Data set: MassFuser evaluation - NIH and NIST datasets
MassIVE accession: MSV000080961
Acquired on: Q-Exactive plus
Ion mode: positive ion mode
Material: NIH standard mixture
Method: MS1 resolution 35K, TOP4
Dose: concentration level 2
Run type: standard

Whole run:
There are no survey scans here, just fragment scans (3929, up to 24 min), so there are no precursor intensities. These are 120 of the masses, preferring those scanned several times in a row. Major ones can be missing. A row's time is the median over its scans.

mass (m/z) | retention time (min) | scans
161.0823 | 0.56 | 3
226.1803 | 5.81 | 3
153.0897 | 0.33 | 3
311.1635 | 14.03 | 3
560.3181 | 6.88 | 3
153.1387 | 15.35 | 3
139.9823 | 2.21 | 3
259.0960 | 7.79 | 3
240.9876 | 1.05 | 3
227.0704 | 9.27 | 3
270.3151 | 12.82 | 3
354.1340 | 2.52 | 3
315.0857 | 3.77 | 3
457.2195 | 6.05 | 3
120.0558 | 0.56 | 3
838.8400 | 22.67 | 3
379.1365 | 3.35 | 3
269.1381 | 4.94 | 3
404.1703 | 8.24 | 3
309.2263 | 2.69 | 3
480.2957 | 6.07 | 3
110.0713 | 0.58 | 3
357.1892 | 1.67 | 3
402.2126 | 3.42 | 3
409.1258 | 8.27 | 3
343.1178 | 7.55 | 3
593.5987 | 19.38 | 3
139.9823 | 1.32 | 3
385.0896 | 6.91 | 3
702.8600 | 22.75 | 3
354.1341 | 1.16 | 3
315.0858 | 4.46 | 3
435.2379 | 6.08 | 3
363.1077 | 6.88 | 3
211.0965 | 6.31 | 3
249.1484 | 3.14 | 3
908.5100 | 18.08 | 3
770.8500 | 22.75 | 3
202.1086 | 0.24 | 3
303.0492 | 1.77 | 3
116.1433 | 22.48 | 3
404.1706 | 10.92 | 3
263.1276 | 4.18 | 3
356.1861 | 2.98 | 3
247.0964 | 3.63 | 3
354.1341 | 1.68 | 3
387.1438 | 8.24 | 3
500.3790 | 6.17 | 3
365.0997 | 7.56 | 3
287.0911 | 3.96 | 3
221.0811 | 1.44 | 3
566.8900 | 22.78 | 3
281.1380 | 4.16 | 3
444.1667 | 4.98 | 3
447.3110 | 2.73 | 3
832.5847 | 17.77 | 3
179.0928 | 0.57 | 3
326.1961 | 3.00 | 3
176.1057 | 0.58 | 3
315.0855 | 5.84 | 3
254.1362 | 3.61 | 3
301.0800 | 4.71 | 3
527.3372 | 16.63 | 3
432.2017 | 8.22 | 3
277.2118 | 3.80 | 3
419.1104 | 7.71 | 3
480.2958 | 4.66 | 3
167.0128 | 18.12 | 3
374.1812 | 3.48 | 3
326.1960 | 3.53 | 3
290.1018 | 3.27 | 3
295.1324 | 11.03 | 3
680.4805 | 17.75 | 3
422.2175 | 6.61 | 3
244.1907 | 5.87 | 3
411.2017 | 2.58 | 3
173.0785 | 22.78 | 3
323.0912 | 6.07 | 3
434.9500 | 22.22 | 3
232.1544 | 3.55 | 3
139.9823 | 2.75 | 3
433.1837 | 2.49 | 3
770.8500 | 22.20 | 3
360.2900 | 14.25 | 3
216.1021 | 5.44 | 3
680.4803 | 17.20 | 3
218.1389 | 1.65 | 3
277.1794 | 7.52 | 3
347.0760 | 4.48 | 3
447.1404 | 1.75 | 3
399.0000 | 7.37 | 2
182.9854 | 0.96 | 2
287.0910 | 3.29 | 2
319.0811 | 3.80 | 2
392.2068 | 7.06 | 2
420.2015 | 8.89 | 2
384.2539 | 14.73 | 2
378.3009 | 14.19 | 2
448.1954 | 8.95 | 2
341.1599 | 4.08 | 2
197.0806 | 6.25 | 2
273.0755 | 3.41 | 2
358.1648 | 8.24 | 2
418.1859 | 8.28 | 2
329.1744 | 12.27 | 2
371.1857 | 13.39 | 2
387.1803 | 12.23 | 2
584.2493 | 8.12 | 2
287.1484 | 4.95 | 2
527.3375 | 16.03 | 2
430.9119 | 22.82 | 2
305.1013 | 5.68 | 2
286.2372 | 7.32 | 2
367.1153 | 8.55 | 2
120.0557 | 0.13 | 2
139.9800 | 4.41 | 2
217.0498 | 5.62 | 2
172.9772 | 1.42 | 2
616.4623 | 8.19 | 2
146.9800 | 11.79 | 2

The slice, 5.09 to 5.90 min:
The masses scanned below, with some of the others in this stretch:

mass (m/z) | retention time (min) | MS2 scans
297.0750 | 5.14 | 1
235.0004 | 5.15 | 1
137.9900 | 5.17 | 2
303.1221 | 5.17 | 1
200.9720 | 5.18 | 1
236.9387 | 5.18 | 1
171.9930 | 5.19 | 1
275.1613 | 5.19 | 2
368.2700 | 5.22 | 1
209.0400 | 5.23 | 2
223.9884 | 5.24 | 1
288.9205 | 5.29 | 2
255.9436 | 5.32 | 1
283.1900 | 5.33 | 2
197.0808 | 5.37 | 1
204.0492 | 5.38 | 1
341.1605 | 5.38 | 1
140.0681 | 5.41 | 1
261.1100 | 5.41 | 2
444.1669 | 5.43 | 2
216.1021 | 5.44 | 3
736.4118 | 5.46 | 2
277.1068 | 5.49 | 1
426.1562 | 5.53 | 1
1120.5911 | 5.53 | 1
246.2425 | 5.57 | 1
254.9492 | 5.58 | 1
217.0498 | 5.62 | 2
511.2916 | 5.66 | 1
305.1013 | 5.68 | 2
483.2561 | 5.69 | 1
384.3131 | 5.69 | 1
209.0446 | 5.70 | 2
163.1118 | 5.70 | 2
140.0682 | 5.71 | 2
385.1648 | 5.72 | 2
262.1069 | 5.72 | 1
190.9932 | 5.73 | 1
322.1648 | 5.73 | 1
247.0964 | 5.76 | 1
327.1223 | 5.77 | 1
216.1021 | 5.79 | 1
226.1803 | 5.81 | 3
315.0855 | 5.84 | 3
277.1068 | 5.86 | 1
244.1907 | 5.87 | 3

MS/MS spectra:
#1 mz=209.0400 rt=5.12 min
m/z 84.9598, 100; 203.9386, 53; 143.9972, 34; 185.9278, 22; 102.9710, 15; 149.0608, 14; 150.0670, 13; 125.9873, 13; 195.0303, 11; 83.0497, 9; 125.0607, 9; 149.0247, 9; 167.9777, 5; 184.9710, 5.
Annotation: Probably not a sample metabolite as such: calcium adduct ion, CaC5H15NO3S+. Estimated probability 0.68.

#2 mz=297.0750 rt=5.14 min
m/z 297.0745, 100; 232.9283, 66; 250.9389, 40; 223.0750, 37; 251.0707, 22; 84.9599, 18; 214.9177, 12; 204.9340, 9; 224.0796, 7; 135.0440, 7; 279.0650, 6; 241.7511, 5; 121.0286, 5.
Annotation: Best ion formula, uncertain: C17H13O5+.

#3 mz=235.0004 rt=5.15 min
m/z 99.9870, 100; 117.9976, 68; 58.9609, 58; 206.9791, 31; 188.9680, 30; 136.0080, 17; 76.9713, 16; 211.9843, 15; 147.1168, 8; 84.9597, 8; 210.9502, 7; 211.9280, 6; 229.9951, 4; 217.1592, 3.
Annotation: Reads as inorganic or metal-containing ion. Estimated probability 0.80.

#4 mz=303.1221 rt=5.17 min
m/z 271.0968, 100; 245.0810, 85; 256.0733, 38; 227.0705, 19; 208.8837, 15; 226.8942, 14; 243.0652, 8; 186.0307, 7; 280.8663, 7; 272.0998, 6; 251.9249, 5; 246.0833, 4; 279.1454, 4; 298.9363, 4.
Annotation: Neutral losses: CH4O to 271.0968. Ranked ion formulas (unconfirmed): C17H19O5+ 0.85. If right, neutral C17H18O5, [M+H]+. If C17H19O5+: peaks explained: 271.0968 C16H15O4+, 245.0810 C14H13O4+, 243.0652 C14H11O4+, 227.0705 C14H11O3+. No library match.

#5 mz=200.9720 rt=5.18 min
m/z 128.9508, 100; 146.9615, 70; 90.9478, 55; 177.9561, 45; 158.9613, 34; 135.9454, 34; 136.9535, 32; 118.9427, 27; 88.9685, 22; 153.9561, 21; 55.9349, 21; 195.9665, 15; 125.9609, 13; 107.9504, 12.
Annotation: Reads as inorganic or metal-containing ion. Estimated probability 0.80.

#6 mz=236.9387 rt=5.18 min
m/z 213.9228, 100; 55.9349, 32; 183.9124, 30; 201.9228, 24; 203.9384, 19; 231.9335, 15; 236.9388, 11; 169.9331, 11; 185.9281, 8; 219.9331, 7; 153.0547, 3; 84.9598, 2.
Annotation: Reads as inorganic or metal-containing ion. Estimated probability 0.80.

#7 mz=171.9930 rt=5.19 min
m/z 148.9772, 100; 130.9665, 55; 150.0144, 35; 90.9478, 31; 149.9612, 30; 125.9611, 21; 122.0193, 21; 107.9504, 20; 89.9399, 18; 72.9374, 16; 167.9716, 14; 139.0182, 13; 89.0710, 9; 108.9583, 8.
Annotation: Reads as inorganic or metal-containing ion. Estimated probability 0.80.

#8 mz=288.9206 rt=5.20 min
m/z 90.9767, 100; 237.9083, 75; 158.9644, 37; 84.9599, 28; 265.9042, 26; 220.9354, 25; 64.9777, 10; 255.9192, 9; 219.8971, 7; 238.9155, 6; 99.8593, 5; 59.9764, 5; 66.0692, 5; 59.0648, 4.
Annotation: Reads as inorganic or metal-containing ion. Estimated probability 0.80.

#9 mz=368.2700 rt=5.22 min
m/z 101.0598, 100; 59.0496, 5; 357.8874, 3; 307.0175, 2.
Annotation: Low-mass fragments fit 101.0598 C5H9O2+, 59.0496 C3H7O+. Formula: undetermined. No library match.

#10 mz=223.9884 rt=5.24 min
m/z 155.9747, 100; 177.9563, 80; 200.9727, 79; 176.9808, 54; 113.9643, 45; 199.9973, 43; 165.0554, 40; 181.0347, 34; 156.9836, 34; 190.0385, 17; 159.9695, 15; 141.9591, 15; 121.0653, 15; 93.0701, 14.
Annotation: Reads as inorganic or metal-containing ion. Estimated probability 0.80.

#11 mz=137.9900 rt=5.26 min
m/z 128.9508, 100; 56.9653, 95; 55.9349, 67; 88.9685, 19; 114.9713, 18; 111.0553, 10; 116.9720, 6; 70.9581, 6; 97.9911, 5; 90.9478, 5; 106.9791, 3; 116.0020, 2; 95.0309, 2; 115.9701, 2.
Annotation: Reads as inorganic or metal-containing ion. Estimated probability 0.80.

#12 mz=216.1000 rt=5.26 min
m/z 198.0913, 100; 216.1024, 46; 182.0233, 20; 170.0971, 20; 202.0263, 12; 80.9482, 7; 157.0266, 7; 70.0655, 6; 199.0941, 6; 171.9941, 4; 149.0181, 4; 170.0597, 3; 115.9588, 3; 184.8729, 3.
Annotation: The ion is C11H15NNaO2+. Another ion of the same compound would help confirm this.

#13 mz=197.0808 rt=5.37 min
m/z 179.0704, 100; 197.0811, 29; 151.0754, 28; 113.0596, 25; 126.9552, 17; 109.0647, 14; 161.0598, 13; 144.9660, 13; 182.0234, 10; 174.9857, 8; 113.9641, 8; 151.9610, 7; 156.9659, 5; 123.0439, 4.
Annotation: The ion is C10H13O4+. Possibly formed in the source. Estimated probability 1.00.
Assigned peaks: 109.0647: C7H9O+ (loss of C3H4O3); 113.0596: C6H9O2+ (loss of C4H4O2); 123.0439: C7H7O2+ (loss of C3H6O2); 151.0754: C9H11O2+ (loss of CH2O2); 161.0598: C10H9O2+ (loss of 2 H2O); 179.0704: C10H11O3+ (loss of H2O); 197.0811: precursor

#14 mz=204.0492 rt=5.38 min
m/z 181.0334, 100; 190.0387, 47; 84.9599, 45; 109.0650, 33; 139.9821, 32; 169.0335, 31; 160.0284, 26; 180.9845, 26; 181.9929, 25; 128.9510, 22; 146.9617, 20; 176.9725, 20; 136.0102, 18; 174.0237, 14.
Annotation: Formula: undetermined. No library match.

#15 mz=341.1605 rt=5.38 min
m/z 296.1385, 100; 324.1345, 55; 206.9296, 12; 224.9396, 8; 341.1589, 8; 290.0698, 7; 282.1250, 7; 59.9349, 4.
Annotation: C18H21N4O3+ fits the precursor's mass; [M+H]+ of C18H20N4O3. Structure not assigned.
Assigned peaks: 296.1385: C17H18N3O2+ (loss of CH3NO); 324.1345: C18H18N3O3+ (loss of NH3); 341.1589: precursor

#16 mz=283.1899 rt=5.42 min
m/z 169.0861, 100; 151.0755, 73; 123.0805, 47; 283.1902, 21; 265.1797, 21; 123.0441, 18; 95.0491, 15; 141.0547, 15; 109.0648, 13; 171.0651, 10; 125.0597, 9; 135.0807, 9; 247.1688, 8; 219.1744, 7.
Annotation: Ion C16H27O4+, likely [M+H]+ of C16H26O4; structure open. Estimated probability 0.79.
Chance of each structure for C16H26O4 [M+H]+: 0.07 Pholiotone A, CCCCCCC(O)CC1CC2=C(O1)C(O)CCC2=O; 0.06 CCCCCCC(O)C1CCC2=C(O1)C(O)CCC2=O; 0.06 Pholiotone B, CCCCCCC(O)CC1CC2=C(CCC(O)C2=O)O1; 0.03 CCCCCC(O)CC1CCC2=C(O1)C(O)CCC2=O; 0.78 none of these
Assigned peaks: 95.0491: C6H7O+; 109.0648: C7H9O+; 123.0441: C7H7O2+; 123.0805: C8H11O+; 125.0597: C7H9O2+; 135.0807: C9H11O+; 141.0547: C7H9O3+; 151.0755: C9H11O2+; 169.0861: C9H13O3+; 171.0651: C8H11O4+; 219.1744: C15H23O+ (loss of CH2O2 + H2O); 247.1688: C16H23O2+ (loss of 2 H2O); 265.1797: C16H25O3+ (loss of H2O); 283.1902: precursor

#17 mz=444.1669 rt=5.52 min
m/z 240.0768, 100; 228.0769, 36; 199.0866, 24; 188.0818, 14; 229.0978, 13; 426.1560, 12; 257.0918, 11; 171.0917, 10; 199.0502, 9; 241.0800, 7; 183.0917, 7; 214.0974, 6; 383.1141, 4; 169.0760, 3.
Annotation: Ion C24H22N5O4+, likely [M+H]+ of C24H21N5O4; structure open. Estimated probability 0.98. Likely class: Diazanaphthalenes.
Assigned peaks: 171.0917: C11H11N2+; 183.0917: C12H11N2+; 188.0818: C10H10N3O+; 199.0502: C11H7N2O2+; 199.0866: C12H11N2O+; 214.0974: C12H12N3O+; 228.0769: C12H10N3O2+; 229.0978: C13H13N2O2+; 240.0768: C13H10N3O2+; 257.0918: C14H13N2O3+; 383.1141: C22H15N4O3+ (loss of C2H7NO); 426.1560: C24H20N5O3+ (loss of H2O)

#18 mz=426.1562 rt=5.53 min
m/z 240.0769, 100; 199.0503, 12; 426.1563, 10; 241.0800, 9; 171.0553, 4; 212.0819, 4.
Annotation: Ion C24H20N5O3+, likely [M+H]+ of C24H19N5O3; structure open. Estimated probability 0.81. Likely class: Diazanaphthalenes.
Chance of each structure for C24H21N5O4 [M+H-H2O]+: 0.07 Cottoquinazoline F, CC1NC2N(C1=O)c1ccccc1C21CC2C(=O)N(C)C(O1)c1nc3ccccc3c(=O)n12; 0.03 Fumiquinazoline, CC1NC2N(C1=O)c1ccccc1C21CC2C(=O)NC(C)(O1)c1nc3ccccc3c(=O)n12; 0.90 none of these
Assigned peaks: 171.0553: C10H7N2O+; 199.0503: C11H7N2O2+; 240.0769: C13H10N3O2+; 426.1563: precursor

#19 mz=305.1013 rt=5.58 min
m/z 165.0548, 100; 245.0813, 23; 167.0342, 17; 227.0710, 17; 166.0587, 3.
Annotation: Ion C16H17O6+, likely [M+H]+ of C16H16O6; structure open. Estimated probability 0.91.
Assigned peaks: 165.0548: C9H9O3+; 167.0342: C8H7O4+; 227.0710: C14H11O3+ (loss of C2H6O3); 245.0813: C14H13O4+ (loss of C2H4O2)

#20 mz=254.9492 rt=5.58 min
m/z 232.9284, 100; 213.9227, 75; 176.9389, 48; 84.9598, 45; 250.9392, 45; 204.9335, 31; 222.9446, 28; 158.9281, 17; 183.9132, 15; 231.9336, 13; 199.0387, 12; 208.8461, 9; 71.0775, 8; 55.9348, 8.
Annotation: Reads as inorganic or metal-containing ion. Estimated probability 0.80.

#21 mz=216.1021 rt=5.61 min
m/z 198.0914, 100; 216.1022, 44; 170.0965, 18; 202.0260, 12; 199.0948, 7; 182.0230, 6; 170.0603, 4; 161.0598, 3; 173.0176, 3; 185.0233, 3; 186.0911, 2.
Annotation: Ion C13H14NO2+, likely [M+H]+ of C13H13NO2; structure open. Estimated probability 0.97.
Assigned peaks: 170.0603: C11H8NO+ (loss of C2H6O); 170.0965: C12H12N+ (loss of CH2O2); 198.0914: C13H12NO+ (loss of H2O); 216.1022: precursor

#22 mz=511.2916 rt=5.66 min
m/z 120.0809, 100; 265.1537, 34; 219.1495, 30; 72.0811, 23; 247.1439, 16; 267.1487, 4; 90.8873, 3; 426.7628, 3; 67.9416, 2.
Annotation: The ion is C28H39N4O5+. Estimated probability 1.00. Likely class: Polypeptides.
Assigned peaks: 72.0811: C4H10N+; 120.0809: C8H10N+; 219.1495: C13H19N2O+; 247.1439: C14H19N2O2+; 265.1537: C14H21N2O3+

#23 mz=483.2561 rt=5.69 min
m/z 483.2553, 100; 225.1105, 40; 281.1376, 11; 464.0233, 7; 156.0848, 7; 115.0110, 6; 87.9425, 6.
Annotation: Ion C23H40NaO9+, likely [M+Na]+ of C23H40O9; structure open. This scan alone may not settle the call. Estimated probability 0.88.
Assigned peaks: 225.1105: C10H18NaO4+; 281.1376: C15H21O5+; 483.2553: precursor

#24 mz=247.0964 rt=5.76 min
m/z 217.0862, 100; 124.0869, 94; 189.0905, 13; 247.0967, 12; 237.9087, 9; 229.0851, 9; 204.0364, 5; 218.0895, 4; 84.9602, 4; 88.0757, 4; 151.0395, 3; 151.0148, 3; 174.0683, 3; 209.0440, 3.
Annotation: Neutral losses: CH2O to 217.0862. Low-mass fragments fit 124.0869 C6H10N3+. Formula: undetermined. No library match.

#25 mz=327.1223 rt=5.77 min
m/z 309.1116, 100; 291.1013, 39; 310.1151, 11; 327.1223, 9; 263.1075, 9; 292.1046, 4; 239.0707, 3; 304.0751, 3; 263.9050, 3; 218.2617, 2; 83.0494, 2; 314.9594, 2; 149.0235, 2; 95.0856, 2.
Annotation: Ion C19H19O5+, likely [M+H]+ of C19H18O5; structure open. Estimated probability 0.93.
Chance of each structure for C19H18O5 [M+H]+: 0.10 Cangumycin B, CC1CC(=O)C2=C(C=CC3(O)C2C(=O)c2cccc(O)c2C3O)C1; 0.08 CC1=CC(=O)C2C3C(=O)c4cccc(O)c4C(=O)C3CCC2(O)C1; 0.06 Cangumycin C, CC1CC(=O)C2=C(CCC34OC23C(=O)c2cccc(O)c2C4O)C1; 0.76 none of these
Assigned peaks: 263.1075: C18H15O2+ (loss of CH2O2 + H2O); 291.1013: C19H15O3+ (loss of 2 H2O); 309.1116: C19H17O4+ (loss of H2O); 327.1223: precursor

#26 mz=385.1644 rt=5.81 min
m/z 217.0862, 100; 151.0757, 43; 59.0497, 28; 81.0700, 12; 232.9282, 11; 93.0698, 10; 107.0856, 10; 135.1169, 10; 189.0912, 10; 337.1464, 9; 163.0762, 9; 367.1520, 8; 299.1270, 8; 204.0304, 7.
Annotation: Best ion formula, uncertain: C22H25O6+. Estimated probability 0.66.
Assigned peaks: 59.0497: C3H7O+; 81.0700: C6H9+; 93.0698: C7H9+; 107.0856: C8H11+; 135.1169: C10H15+; 151.0757: C9H11O2+; 163.0762: C10H11O2+; 189.0912: C12H13O2+; 217.0862: C13H13O3+; 299.1270: C18H19O4+ (loss of C4H6O2)

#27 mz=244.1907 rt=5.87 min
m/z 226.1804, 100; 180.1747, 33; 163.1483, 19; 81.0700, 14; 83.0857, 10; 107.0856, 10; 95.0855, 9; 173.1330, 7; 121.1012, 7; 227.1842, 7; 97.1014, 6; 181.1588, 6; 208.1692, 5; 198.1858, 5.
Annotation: Ion C13H26NO3+, likely [M+H]+ of C13H25NO3; structure open. Estimated probability 0.98. Likely class: Fatty Acyls.
Chance of each structure for C13H25NO3 [M+H]+: 0.21 13-amino-13-oxotridecanoic acid, NC(=O)CCCCCCCCCCCC(=O)O (in silico); 0.79 none of these
Assigned peaks: 81.0700: C6H9+; 83.0857: C6H11+; 95.0855: C7H11+; 97.1014: C7H13+; 107.0856: C8H11+; 121.1012: C9H13+; 163.1483: C12H19+; 173.1330: C13H17+; 180.1747: C12H22N+ (loss of CH2O2 + H2O); 181.1588: C12H21O+ (loss of CH5NO2); 198.1858: C12H24NO+ (loss of CH2O2); 208.1692: C13H22NO+ (loss of 2 H2O); 226.1804: C13H24NO2+ (loss of H2O)

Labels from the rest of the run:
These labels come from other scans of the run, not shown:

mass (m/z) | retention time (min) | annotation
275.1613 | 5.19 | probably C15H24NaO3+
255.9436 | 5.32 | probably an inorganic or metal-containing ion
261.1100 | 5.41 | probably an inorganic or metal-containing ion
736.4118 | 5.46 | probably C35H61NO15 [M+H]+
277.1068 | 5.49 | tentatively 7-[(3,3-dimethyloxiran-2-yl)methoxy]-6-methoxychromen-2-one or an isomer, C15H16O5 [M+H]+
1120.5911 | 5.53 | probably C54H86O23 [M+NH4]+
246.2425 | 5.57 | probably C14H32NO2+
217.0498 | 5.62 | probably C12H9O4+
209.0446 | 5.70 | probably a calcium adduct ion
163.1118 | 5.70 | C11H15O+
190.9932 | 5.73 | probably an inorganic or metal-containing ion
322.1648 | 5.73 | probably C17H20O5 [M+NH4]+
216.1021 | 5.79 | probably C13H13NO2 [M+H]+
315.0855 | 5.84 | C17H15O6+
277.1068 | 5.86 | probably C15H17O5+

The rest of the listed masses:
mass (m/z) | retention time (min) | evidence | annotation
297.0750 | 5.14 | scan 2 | tentatively C17H13O5+
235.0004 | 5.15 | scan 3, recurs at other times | probably an inorganic or metal-containing ion (perhaps background, or a peak's tail)
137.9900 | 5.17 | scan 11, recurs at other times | probably an inorganic or metal-containing ion (perhaps background, or a peak's tail)
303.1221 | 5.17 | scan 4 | not assigned
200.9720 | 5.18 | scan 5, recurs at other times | probably an inorganic or metal-containing ion (perhaps background, or a peak's tail)
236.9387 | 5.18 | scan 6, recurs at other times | probably an inorganic or metal-containing ion (perhaps background, or a peak's tail)
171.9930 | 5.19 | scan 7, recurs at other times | probably an inorganic or metal-containing ion (perhaps background, or a peak's tail)
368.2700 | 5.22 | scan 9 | not assigned
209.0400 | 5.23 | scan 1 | probably a calcium adduct ion
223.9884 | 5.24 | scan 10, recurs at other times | probably an inorganic or metal-containing ion (perhaps background, or a peak's tail)
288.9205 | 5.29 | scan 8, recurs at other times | probably an inorganic or metal-containing ion (perhaps background, or a peak's tail)
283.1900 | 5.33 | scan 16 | probably C16H26O4 [M+H]+
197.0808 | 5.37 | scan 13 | C10H13O4+
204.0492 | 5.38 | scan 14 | not assigned
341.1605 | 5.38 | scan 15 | probably C18H20N4O3 [M+H]+
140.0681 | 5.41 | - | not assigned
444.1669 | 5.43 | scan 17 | probably C24H21N5O4 [M+H]+
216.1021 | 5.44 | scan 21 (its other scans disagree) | probably C13H13NO2 [M+H]+
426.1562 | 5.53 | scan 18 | probably C24H19N5O3 [M+H]+
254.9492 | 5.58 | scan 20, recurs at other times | probably an inorganic or metal-containing ion (perhaps background, or a peak's tail)
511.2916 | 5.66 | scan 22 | C28H39N4O5+
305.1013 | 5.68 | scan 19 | probably C16H16O6 [M+H]+
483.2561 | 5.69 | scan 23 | probably C23H40O9 [M+Na]+
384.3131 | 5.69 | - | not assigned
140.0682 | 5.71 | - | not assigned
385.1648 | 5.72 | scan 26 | tentatively C22H25O6+
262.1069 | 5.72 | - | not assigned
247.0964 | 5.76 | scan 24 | not assigned
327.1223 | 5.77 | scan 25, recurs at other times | probably C19H18O5 [M+H]+ (perhaps background, or a peak's tail)
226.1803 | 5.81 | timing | probably [M+H-H2O]+ of the molecule that gives 244.1907 (C13H25NO3)
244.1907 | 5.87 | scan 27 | probably C13H25NO3 [M+H]+

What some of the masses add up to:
- At 5.87 min, 2 masses probably come from one molecule, C13H25NO3: 244.1907 [M+H]+ and 226.1803 [M+H-H2O]+.